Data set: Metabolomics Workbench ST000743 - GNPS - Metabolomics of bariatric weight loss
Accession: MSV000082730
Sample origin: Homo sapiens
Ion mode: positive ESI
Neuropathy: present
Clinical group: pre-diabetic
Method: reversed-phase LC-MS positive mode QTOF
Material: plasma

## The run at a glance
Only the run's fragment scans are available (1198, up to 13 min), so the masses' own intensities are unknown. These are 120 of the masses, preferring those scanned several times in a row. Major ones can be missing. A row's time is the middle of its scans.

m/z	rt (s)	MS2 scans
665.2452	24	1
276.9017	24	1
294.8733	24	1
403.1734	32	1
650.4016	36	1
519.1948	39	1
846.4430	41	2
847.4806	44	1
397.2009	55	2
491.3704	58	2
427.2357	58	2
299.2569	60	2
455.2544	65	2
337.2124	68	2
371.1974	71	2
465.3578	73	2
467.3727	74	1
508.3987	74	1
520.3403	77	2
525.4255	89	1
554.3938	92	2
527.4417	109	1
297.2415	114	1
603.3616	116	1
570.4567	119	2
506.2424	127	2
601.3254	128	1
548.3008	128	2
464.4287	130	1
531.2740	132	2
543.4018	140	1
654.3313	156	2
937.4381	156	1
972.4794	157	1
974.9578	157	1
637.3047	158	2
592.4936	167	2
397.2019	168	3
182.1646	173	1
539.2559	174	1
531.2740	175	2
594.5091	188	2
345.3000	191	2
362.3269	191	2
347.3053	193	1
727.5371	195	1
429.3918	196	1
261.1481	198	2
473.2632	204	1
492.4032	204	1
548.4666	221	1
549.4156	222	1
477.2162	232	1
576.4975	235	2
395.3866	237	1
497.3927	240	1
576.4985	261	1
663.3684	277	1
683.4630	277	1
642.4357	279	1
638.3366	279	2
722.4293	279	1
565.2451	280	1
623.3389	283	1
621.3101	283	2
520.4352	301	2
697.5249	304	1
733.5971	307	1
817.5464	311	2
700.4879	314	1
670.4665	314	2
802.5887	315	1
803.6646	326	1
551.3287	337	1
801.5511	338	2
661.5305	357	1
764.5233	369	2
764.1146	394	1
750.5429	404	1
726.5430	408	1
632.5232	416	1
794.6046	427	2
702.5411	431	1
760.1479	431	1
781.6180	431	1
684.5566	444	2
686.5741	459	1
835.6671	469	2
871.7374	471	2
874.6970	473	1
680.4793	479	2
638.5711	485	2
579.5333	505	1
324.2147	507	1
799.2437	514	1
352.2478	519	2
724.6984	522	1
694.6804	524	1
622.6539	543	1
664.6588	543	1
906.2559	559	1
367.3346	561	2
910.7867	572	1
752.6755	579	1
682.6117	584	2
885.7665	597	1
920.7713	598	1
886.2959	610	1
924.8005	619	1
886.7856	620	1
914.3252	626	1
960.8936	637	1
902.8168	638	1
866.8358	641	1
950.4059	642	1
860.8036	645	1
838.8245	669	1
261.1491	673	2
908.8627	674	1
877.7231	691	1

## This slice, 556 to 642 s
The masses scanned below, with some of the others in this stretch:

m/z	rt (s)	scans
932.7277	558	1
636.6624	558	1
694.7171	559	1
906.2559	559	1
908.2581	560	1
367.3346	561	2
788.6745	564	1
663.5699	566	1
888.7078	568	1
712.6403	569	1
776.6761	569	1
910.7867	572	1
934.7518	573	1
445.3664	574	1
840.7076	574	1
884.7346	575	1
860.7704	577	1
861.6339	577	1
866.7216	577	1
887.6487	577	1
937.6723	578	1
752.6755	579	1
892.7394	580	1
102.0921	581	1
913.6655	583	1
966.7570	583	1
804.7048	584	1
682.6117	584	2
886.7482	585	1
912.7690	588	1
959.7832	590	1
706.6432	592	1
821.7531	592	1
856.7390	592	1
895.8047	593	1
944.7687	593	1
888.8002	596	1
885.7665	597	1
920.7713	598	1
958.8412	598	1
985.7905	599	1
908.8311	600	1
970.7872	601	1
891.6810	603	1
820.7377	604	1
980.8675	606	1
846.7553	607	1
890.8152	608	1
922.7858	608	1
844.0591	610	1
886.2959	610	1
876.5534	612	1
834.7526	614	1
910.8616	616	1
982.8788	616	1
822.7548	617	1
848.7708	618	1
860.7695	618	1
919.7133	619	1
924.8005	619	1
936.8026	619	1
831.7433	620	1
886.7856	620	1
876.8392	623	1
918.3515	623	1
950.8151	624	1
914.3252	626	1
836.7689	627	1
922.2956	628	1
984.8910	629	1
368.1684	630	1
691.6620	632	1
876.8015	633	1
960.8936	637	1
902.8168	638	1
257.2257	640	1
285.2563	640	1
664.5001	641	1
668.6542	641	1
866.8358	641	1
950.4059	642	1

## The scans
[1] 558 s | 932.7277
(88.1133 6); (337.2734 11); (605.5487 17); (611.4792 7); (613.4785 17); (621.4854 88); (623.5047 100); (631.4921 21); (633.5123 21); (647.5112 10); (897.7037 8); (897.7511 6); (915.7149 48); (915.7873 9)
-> Tentative composition C59H98NO7+. Confidence 0.59.
Annotated peaks: m/z 631.4921 C39H67O6+; m/z 623.5047 C41H67O4+; m/z 621.4854 C41H65O4+; m/z 611.4792 C43H63O2+; m/z 605.5487 C39H73O4+; m/z 337.2734 C21H37O3+

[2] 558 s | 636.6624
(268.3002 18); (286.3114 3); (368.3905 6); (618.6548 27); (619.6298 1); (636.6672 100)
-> Ion formula C42H86NO2+; adduct and structure open. Confidence 1.00.
Annotated peaks: m/z 636.6672 C42H86NO2+ (precursor); m/z 618.6548 C42H84NO+ (H2O lost); m/z 368.3905 C24H50NO+; m/z 286.3114 C18H40NO+; m/z 268.3002 C18H38N+

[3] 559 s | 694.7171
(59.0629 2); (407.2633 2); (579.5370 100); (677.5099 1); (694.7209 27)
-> Likely inorganic or metal-containing ion. Confidence 0.80.

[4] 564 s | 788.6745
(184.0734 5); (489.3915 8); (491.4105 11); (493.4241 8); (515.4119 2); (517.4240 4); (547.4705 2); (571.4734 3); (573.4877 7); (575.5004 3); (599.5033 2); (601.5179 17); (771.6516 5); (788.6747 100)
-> triacylglycerol; TG 46:4; C49H86O6; [M+NH4]+.
Annotated peaks: m/z 788.6747 C49H90NO6+ (precursor); m/z 771.6516 C49H87O6+ (NH3 lost); m/z 601.5179 C39H69O4+; m/z 599.5033 C39H67O4+; m/z 575.5004 C37H67O4+; m/z 573.4877 C37H65O4+; m/z 571.4734 C37H63O4+; m/z 547.4705 C35H63O4+; m/z 517.4240 C33H57O4+; m/z 515.4119 C33H55O4+; m/z 493.4241 C31H57O4+; m/z 491.4105 C31H55O4+; m/z 489.3915 C31H53O4+

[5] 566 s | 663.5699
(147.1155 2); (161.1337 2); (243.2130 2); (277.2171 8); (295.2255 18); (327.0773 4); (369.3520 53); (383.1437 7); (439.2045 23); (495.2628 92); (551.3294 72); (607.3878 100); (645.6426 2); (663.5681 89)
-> C45H75O3+; most likely C45H74O3 as [M+H]+. No structure assigned.

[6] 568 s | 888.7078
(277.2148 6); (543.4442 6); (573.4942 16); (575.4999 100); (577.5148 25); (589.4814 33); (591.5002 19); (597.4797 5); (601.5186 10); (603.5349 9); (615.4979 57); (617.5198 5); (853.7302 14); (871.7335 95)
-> Tentative composition C57H94NO6+.
Annotated peaks: m/z 615.4979 C39H67O5+; m/z 603.5349 C39H71O4+; m/z 601.5186 C39H69O4+; m/z 591.5002 C37H67O5+; m/z 589.4814 C37H65O5+; m/z 575.4999 C37H67O4+; m/z 277.2148 C18H29O2+

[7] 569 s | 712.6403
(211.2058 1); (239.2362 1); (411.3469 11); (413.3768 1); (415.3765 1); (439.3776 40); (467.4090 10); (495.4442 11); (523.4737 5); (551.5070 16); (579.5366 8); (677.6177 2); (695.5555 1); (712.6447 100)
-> Tentative composition C43H86NO6+.
Annotated peaks: m/z 712.6447 C43H86NO6+ (precursor); m/z 579.5366 C37H71O4+; m/z 523.4737 C33H63O4+; m/z 467.4090 C29H55O4+; m/z 439.3776 C27H51O4+; m/z 411.3469 C25H47O4+

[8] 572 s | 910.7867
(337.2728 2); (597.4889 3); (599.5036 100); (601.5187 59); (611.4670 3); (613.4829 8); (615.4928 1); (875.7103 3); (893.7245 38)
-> C58H104NO6+; most likely C58H100O6 as [M+NH4]+. No structure assigned. Confidence 0.78.
Annotated peaks: m/z 613.4829 C39H65O5+; m/z 601.5187 C39H69O4+; m/z 599.5036 C39H67O4+

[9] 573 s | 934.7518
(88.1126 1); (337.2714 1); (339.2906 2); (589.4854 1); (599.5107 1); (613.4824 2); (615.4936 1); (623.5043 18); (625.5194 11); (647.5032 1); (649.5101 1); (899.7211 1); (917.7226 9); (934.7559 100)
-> C59H100NO7+; most likely C59H96O7 as [M+NH4]+. No structure assigned. Confidence 0.89.
Annotated peaks: m/z 934.7559 C59H100NO7+ (precursor); m/z 917.7226 C59H97O7+ (NH3 lost); m/z 647.5032 C43H67O4+; m/z 625.5194 C41H69O4+; m/z 623.5043 C41H67O4+; m/z 613.4824 C39H65O5+; m/z 339.2906 C21H39O3+

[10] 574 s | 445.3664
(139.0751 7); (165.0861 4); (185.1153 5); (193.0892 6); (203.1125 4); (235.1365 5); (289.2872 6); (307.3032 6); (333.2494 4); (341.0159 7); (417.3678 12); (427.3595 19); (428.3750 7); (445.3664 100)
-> Formula: undetermined. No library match.

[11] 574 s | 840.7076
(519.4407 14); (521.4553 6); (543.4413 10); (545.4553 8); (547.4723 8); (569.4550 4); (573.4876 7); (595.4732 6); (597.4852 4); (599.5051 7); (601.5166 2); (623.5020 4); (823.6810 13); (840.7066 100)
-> [M+NH4]+ of TG 50:6, C53H90O6 (rule-based lipid annotation).
Annotated peaks: m/z 840.7066 C53H94NO6+ (precursor); m/z 823.6810 C53H91O6+ (NH3 lost); m/z 623.5020 C41H67O4+; m/z 601.5166 C39H69O4+; m/z 599.5051 C39H67O4+; m/z 597.4852 C39H65O4+; m/z 595.4732 C39H63O4+; m/z 573.4876 C37H65O4+; m/z 569.4550 C37H61O4+; m/z 547.4723 C35H63O4+; m/z 545.4553 C35H61O4+; m/z 543.4413 C35H59O4+; m/z 521.4553 C33H61O4+; m/z 519.4407 C33H59O4+

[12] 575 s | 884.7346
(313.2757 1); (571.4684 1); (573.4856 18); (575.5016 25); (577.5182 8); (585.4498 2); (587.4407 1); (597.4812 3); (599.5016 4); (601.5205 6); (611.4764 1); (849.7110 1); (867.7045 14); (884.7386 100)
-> Tentative composition C55H98NO7+.
Annotated peaks: m/z 884.7386 C55H98NO7+ (precursor); m/z 867.7045 C55H95O7+ (NH3 lost); m/z 601.5205 C39H69O4+; m/z 599.5016 C39H67O4+; m/z 585.4498 C37H61O5+; m/z 577.5182 C37H69O4+; m/z 575.5016 C37H67O4+; m/z 573.4856 C37H65O4+

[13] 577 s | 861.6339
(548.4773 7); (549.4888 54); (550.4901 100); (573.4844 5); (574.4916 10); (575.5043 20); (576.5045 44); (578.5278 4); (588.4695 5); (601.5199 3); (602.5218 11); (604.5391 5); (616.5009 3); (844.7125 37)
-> Appears at about the same time as scan 11, and together they fit one molecule, C53H90O6, as [M+NH4]+ there and [M+K]+ here. So this ion is probably C53H90KO6+.
Annotated peaks: m/z 602.5218 C41H71K+•; m/z 576.5045 C39H69K+•; m/z 575.5043 C37H67O4+; m/z 573.4844 C37H65O4+; m/z 550.4901 C37H67K+•; m/z 549.4888 C35H65O4+

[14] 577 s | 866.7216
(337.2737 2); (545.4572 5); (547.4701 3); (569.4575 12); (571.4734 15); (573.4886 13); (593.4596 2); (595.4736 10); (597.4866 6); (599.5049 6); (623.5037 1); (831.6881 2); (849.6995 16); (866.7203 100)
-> Level 3: TG 52:7 | C55H92O6 | [M+NH4]+.
Annotated peaks: m/z 866.7203 C55H96NO6+ (precursor); m/z 849.6995 C55H93O6+ (NH3 lost); m/z 831.6881 C55H91O5+ (H2O + NH3 lost); m/z 623.5037 C41H67O4+; m/z 599.5049 C39H67O4+; m/z 597.4866 C39H65O4+; m/z 595.4736 C39H63O4+; m/z 593.4596 C39H61O4+; m/z 573.4886 C37H65O4+; m/z 571.4734 C37H63O4+; m/z 569.4575 C37H61O4+; m/z 547.4701 C35H63O4+; m/z 545.4572 C35H61O4+; m/z 337.2737 C21H37O3+

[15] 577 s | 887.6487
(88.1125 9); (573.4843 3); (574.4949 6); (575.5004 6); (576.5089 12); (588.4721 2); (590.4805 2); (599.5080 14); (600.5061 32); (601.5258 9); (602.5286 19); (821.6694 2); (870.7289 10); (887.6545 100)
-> Appears at about the same time as scan 14, and together they fit one molecule, C55H92O6, as [M+NH4]+ there and [M+K]+ here. That would make the ion C55H92KO6+.
Annotated peaks: m/z 887.6545 C55H92KO6+ (precursor); m/z 821.6694 C53H89O6+ (C2H3K lost); m/z 602.5286 C39H70O4+•; m/z 600.5061 C41H69K+•; m/z 576.5089 C37H68O4+•; m/z 575.5004 C37H67O4+; m/z 574.4949 C37H66O4+•; m/z 573.4843 C37H65O4+

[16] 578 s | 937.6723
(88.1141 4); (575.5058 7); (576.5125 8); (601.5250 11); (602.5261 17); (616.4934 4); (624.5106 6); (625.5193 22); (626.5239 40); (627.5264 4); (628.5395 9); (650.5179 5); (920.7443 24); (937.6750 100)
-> Tentative composition C59H94KO6+.
Annotated peaks: m/z 937.6750 C59H94KO6+ (precursor); m/z 650.5179 C45H71K+•; m/z 628.5395 C41H72O4+•; m/z 626.5239 C41H70O4+•; m/z 602.5261 C39H70O4+•; m/z 576.5125 C37H68O4+•; m/z 575.5058 C37H67O4+

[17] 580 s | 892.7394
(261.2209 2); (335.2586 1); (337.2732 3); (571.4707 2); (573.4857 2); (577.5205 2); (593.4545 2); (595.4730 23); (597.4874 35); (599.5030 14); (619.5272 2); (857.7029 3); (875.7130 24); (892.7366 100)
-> Lipid: TG 54:8 (C57H94O6, [M+NH4]+). Sum composition; the individual chains are not resolved.
Annotated peaks: m/z 892.7366 C57H98NO6+ (precursor); m/z 875.7130 C57H95O6+ (NH3 lost); m/z 857.7029 C57H93O5+ (H2O + NH3 lost); m/z 619.5272 C39H71O5+; m/z 599.5030 C39H67O4+; m/z 597.4874 C39H65O4+; m/z 595.4730 C39H63O4+; m/z 593.4545 C39H61O4+; m/z 577.5205 C37H69O4+; m/z 573.4857 C37H65O4+; m/z 571.4707 C37H63O4+; m/z 337.2732 C21H37O3+; m/z 261.2209 C18H29O+

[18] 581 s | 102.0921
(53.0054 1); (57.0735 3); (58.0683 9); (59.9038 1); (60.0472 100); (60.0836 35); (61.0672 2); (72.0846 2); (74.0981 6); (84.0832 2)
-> Tentative composition C5H12NO+. Some main peaks are unassigned, so the spectrum may be mixed.

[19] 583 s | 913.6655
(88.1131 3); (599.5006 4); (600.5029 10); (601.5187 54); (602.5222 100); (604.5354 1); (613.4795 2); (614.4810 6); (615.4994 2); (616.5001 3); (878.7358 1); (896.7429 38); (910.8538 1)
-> Comes out with scan 17, and the two masses fit one molecule, C57H94O6, as [M+NH4]+ there and [M+K]+ here. So this ion is probably C57H94KO6+.
Annotated peaks: m/z 602.5222 C41H71K+•; m/z 601.5187 C39H69O4+

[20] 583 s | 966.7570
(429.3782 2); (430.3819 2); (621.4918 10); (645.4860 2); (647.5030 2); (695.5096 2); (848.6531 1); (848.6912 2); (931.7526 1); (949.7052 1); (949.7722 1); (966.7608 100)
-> Tentative composition C63H100NO6+. Confidence 0.81.
Annotated peaks: m/z 966.7608 C63H100NO6+ (precursor); m/z 848.6912 C58H90NO3+; m/z 848.6531 C57H86NO4+; m/z 695.5096 C43H69NO6+•; m/z 647.5030 C43H67O4+; m/z 645.4860 C43H65O4+; m/z 621.4918 C44H63NO+•; m/z 430.3819 C29H50O2+•

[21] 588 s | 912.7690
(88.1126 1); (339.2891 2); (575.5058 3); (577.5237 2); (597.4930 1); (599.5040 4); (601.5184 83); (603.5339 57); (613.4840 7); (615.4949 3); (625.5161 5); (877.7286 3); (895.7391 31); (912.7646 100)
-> Tentative composition C57H102NO7+.
Annotated peaks: m/z 912.7646 C57H102NO7+ (precursor); m/z 895.7391 C57H99O7+ (NH3 lost); m/z 625.5161 C41H69O4+; m/z 613.4840 C39H65O5+; m/z 603.5339 C39H71O4+; m/z 601.5184 C39H69O4+; m/z 599.5040 C39H67O4+

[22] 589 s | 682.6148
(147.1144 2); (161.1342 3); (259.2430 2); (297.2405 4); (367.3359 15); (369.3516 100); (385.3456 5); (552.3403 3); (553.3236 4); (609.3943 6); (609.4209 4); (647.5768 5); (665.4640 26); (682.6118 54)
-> Likely the lipid CE 18:2;O (C45H76O3, [M+NH4]+). Confidence 0.87.
Annotated peaks: m/z 682.6118 C45H80NO3+ (precursor); m/z 647.5768 C45H75O2+ (H2O + NH3 lost); m/z 385.3456 C27H45O+; m/z 369.3516 C27H45+; m/z 367.3359 C27H43+

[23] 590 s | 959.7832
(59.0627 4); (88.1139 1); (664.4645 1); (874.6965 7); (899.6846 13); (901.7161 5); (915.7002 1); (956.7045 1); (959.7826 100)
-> Tentative composition C61H103N2O6+. Another ion of the same compound would help confirm this.

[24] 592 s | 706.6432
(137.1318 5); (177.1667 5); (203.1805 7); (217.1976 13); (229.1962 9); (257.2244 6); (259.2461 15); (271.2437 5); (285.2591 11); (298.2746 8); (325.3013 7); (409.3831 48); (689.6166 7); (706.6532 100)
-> Neutral losses: NH3 to 689.6166. Small ions: 137.1318 C10H17+. Formula: undetermined. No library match.

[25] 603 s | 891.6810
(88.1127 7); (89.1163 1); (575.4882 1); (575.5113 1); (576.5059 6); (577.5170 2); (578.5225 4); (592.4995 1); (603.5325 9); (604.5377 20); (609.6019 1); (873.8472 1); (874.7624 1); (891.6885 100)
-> Tentative composition C55H96KO6+.
Annotated peaks: m/z 891.6885 C55H96KO6+ (precursor); m/z 604.5377 C41H73K+•; m/z 603.5325 C39H71O4+; m/z 577.5170 C37H69O4+; m/z 576.5059 C39H69K+•

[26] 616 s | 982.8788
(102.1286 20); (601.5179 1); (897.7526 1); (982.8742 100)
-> Tentative composition C63H116NO6+. Confidence 0.84. Likely class: Glycerolipids.

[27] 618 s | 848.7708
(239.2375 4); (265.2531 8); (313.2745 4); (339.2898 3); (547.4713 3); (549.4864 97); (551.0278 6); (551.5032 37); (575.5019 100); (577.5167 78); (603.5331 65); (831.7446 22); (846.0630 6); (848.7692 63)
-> triacylglycerol; TG 50:2; C53H98O6; [M+NH4]+.
Annotated peaks: m/z 848.7692 C53H102NO6+ (precursor); m/z 831.7446 C53H99O6+ (NH3 lost); m/z 603.5331 C39H71O4+; m/z 577.5167 C37H69O4+; m/z 575.5019 C37H67O4+; m/z 551.5032 C35H67O4+; m/z 549.4864 C35H65O4+; m/z 265.2531 C18H33O+

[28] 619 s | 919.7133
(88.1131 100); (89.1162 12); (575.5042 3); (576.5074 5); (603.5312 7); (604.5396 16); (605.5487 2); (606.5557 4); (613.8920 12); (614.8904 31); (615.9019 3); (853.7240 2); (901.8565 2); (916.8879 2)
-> Tentative composition C57H100KO6+. Another ion of the same compound would help confirm this.

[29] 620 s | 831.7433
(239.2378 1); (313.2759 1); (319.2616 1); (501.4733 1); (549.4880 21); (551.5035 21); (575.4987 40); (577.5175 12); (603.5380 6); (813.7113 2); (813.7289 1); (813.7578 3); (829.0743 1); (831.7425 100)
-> Elutes with scan 27, and the two masses fit one molecule, C53H98O6, as [M+NH4]+ there and [M+H]+ here. So this ion is probably C53H99O6+.
Annotated peaks: m/z 831.7425 C53H99O6+ (precursor); m/z 603.5380 C39H71O4+; m/z 577.5175 C37H69O4+; m/z 551.5035 C35H67O4+; m/z 549.4880 C35H65O4+

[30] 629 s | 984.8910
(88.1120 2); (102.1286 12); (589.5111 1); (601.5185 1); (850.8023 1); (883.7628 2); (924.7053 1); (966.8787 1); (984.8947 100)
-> Tentative composition C63H118NO6+. This scan alone may not settle the call. Confidence 0.78.
Annotated peaks: m/z 984.8947 C63H118NO6+ (precursor); m/z 850.8023 C57H104NO3+; m/z 601.5185 C39H69O4+

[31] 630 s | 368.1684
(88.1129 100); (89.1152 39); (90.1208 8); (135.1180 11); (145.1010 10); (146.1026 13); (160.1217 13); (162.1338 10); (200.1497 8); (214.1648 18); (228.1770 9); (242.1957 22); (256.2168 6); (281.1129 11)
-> Small ions: 145.1010 C11H13+, 88.1129 C5H14N+. Formula: undetermined. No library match.

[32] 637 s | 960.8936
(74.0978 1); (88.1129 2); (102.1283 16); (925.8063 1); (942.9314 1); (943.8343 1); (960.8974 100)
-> Tentative composition C61H118NO6+. Confidence 0.59.

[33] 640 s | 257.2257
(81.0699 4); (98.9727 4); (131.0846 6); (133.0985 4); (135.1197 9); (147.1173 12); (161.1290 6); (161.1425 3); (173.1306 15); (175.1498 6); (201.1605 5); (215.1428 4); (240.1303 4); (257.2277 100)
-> Tentative composition C19H29+. The call may need more than this one scan.

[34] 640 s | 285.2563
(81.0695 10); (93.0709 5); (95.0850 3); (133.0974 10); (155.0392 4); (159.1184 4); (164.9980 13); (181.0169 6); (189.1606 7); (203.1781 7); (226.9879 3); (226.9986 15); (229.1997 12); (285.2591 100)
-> Small ions: 95.0850 C7H11+, 81.0695 C6H9+. Formula: undetermined. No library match.

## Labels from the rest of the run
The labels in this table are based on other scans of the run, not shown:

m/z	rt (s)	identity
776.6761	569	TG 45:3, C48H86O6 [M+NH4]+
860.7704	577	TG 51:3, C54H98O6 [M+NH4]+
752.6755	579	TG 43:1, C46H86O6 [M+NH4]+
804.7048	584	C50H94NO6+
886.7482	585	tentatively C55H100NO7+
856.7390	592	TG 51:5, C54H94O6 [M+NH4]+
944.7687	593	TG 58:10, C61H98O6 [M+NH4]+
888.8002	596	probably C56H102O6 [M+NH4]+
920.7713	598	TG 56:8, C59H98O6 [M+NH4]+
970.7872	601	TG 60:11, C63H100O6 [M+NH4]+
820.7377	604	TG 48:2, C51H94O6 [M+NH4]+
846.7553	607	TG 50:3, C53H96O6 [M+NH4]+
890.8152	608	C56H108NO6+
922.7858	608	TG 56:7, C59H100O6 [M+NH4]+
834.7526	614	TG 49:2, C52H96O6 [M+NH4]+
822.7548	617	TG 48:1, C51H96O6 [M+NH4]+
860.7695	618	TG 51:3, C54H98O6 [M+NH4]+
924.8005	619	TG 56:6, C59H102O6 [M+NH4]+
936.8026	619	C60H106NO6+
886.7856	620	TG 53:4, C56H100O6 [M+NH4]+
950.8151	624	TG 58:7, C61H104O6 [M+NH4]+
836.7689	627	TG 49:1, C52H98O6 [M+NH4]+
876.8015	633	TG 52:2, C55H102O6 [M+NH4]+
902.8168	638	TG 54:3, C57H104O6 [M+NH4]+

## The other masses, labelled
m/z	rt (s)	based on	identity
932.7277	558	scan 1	tentatively C59H98NO7+
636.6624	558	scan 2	C42H86NO2+
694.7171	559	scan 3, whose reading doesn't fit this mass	unknown
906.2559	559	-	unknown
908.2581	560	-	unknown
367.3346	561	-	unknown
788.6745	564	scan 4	TG 46:4, C49H86O6 [M+NH4]+
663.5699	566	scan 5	probably C45H74O3 [M+H]+
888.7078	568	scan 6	tentatively C57H94NO6+
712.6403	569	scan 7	tentatively C43H86NO6+
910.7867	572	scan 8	probably C58H100O6 [M+NH4]+
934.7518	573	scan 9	probably C59H96O7 [M+NH4]+
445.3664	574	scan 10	unknown
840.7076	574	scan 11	TG 50:6, C53H90O6 [M+NH4]+
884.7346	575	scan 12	tentatively C55H98NO7+
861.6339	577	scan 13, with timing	probably [M+K]+ of the molecule that gives 840.7076 (TG 50:6)
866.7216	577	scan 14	TG 52:7, C55H92O6 [M+NH4]+
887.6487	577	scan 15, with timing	probably [M+K]+ of the molecule that gives 866.7216 (TG 52:7)
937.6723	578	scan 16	tentatively C59H94KO6+
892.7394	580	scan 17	TG 54:8, C57H94O6 [M+NH4]+
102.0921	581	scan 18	tentatively C5H12NO+ (the spectrum may be mixed)
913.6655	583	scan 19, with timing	probably [M+K]+ of the molecule that gives 892.7394 (TG 54:8)
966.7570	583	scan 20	tentatively C63H100NO6+
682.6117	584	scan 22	likely CE 18:2;O, C45H76O3 [M+NH4]+
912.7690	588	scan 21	tentatively C57H102NO7+
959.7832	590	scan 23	tentatively C61H103N2O6+
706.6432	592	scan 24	unknown
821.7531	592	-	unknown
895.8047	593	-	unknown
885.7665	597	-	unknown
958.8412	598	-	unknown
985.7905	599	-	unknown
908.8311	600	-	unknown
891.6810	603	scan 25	tentatively C55H96KO6+
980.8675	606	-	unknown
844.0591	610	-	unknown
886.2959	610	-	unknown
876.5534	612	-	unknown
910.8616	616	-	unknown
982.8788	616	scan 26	tentatively C63H116NO6+
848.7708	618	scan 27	TG 50:2, C53H98O6 [M+NH4]+
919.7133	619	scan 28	tentatively C57H100KO6+
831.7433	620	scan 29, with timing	probably [M+H]+ of the molecule that gives 848.7708 (TG 50:2)
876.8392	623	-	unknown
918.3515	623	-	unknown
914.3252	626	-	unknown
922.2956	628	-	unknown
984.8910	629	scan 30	tentatively C63H118NO6+
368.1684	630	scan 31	unknown
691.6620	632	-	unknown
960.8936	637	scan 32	tentatively C61H118NO6+
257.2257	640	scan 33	tentatively C19H29+
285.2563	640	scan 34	unknown
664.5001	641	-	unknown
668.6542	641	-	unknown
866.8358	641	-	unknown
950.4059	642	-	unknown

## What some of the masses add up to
- At 574 s, 2 masses probably come from one molecule, TG 50:6 (C53H90O6): 840.7076 [M+NH4]+ and 861.6339 [M+K]+.
- At 577 s, 2 masses probably come from one molecule, TG 52:7 (C55H92O6): 866.7216 [M+NH4]+ and 887.6487 [M+K]+.
- At 580 s, 2 masses probably come from one molecule, TG 54:8 (C57H94O6): 892.7394 [M+NH4]+ and 913.6655 [M+K]+.
- At 618 s, 2 masses probably come from one molecule, TG 50:2 (C53H98O6): 848.7708 [M+NH4]+ and 831.7433 [M+H]+.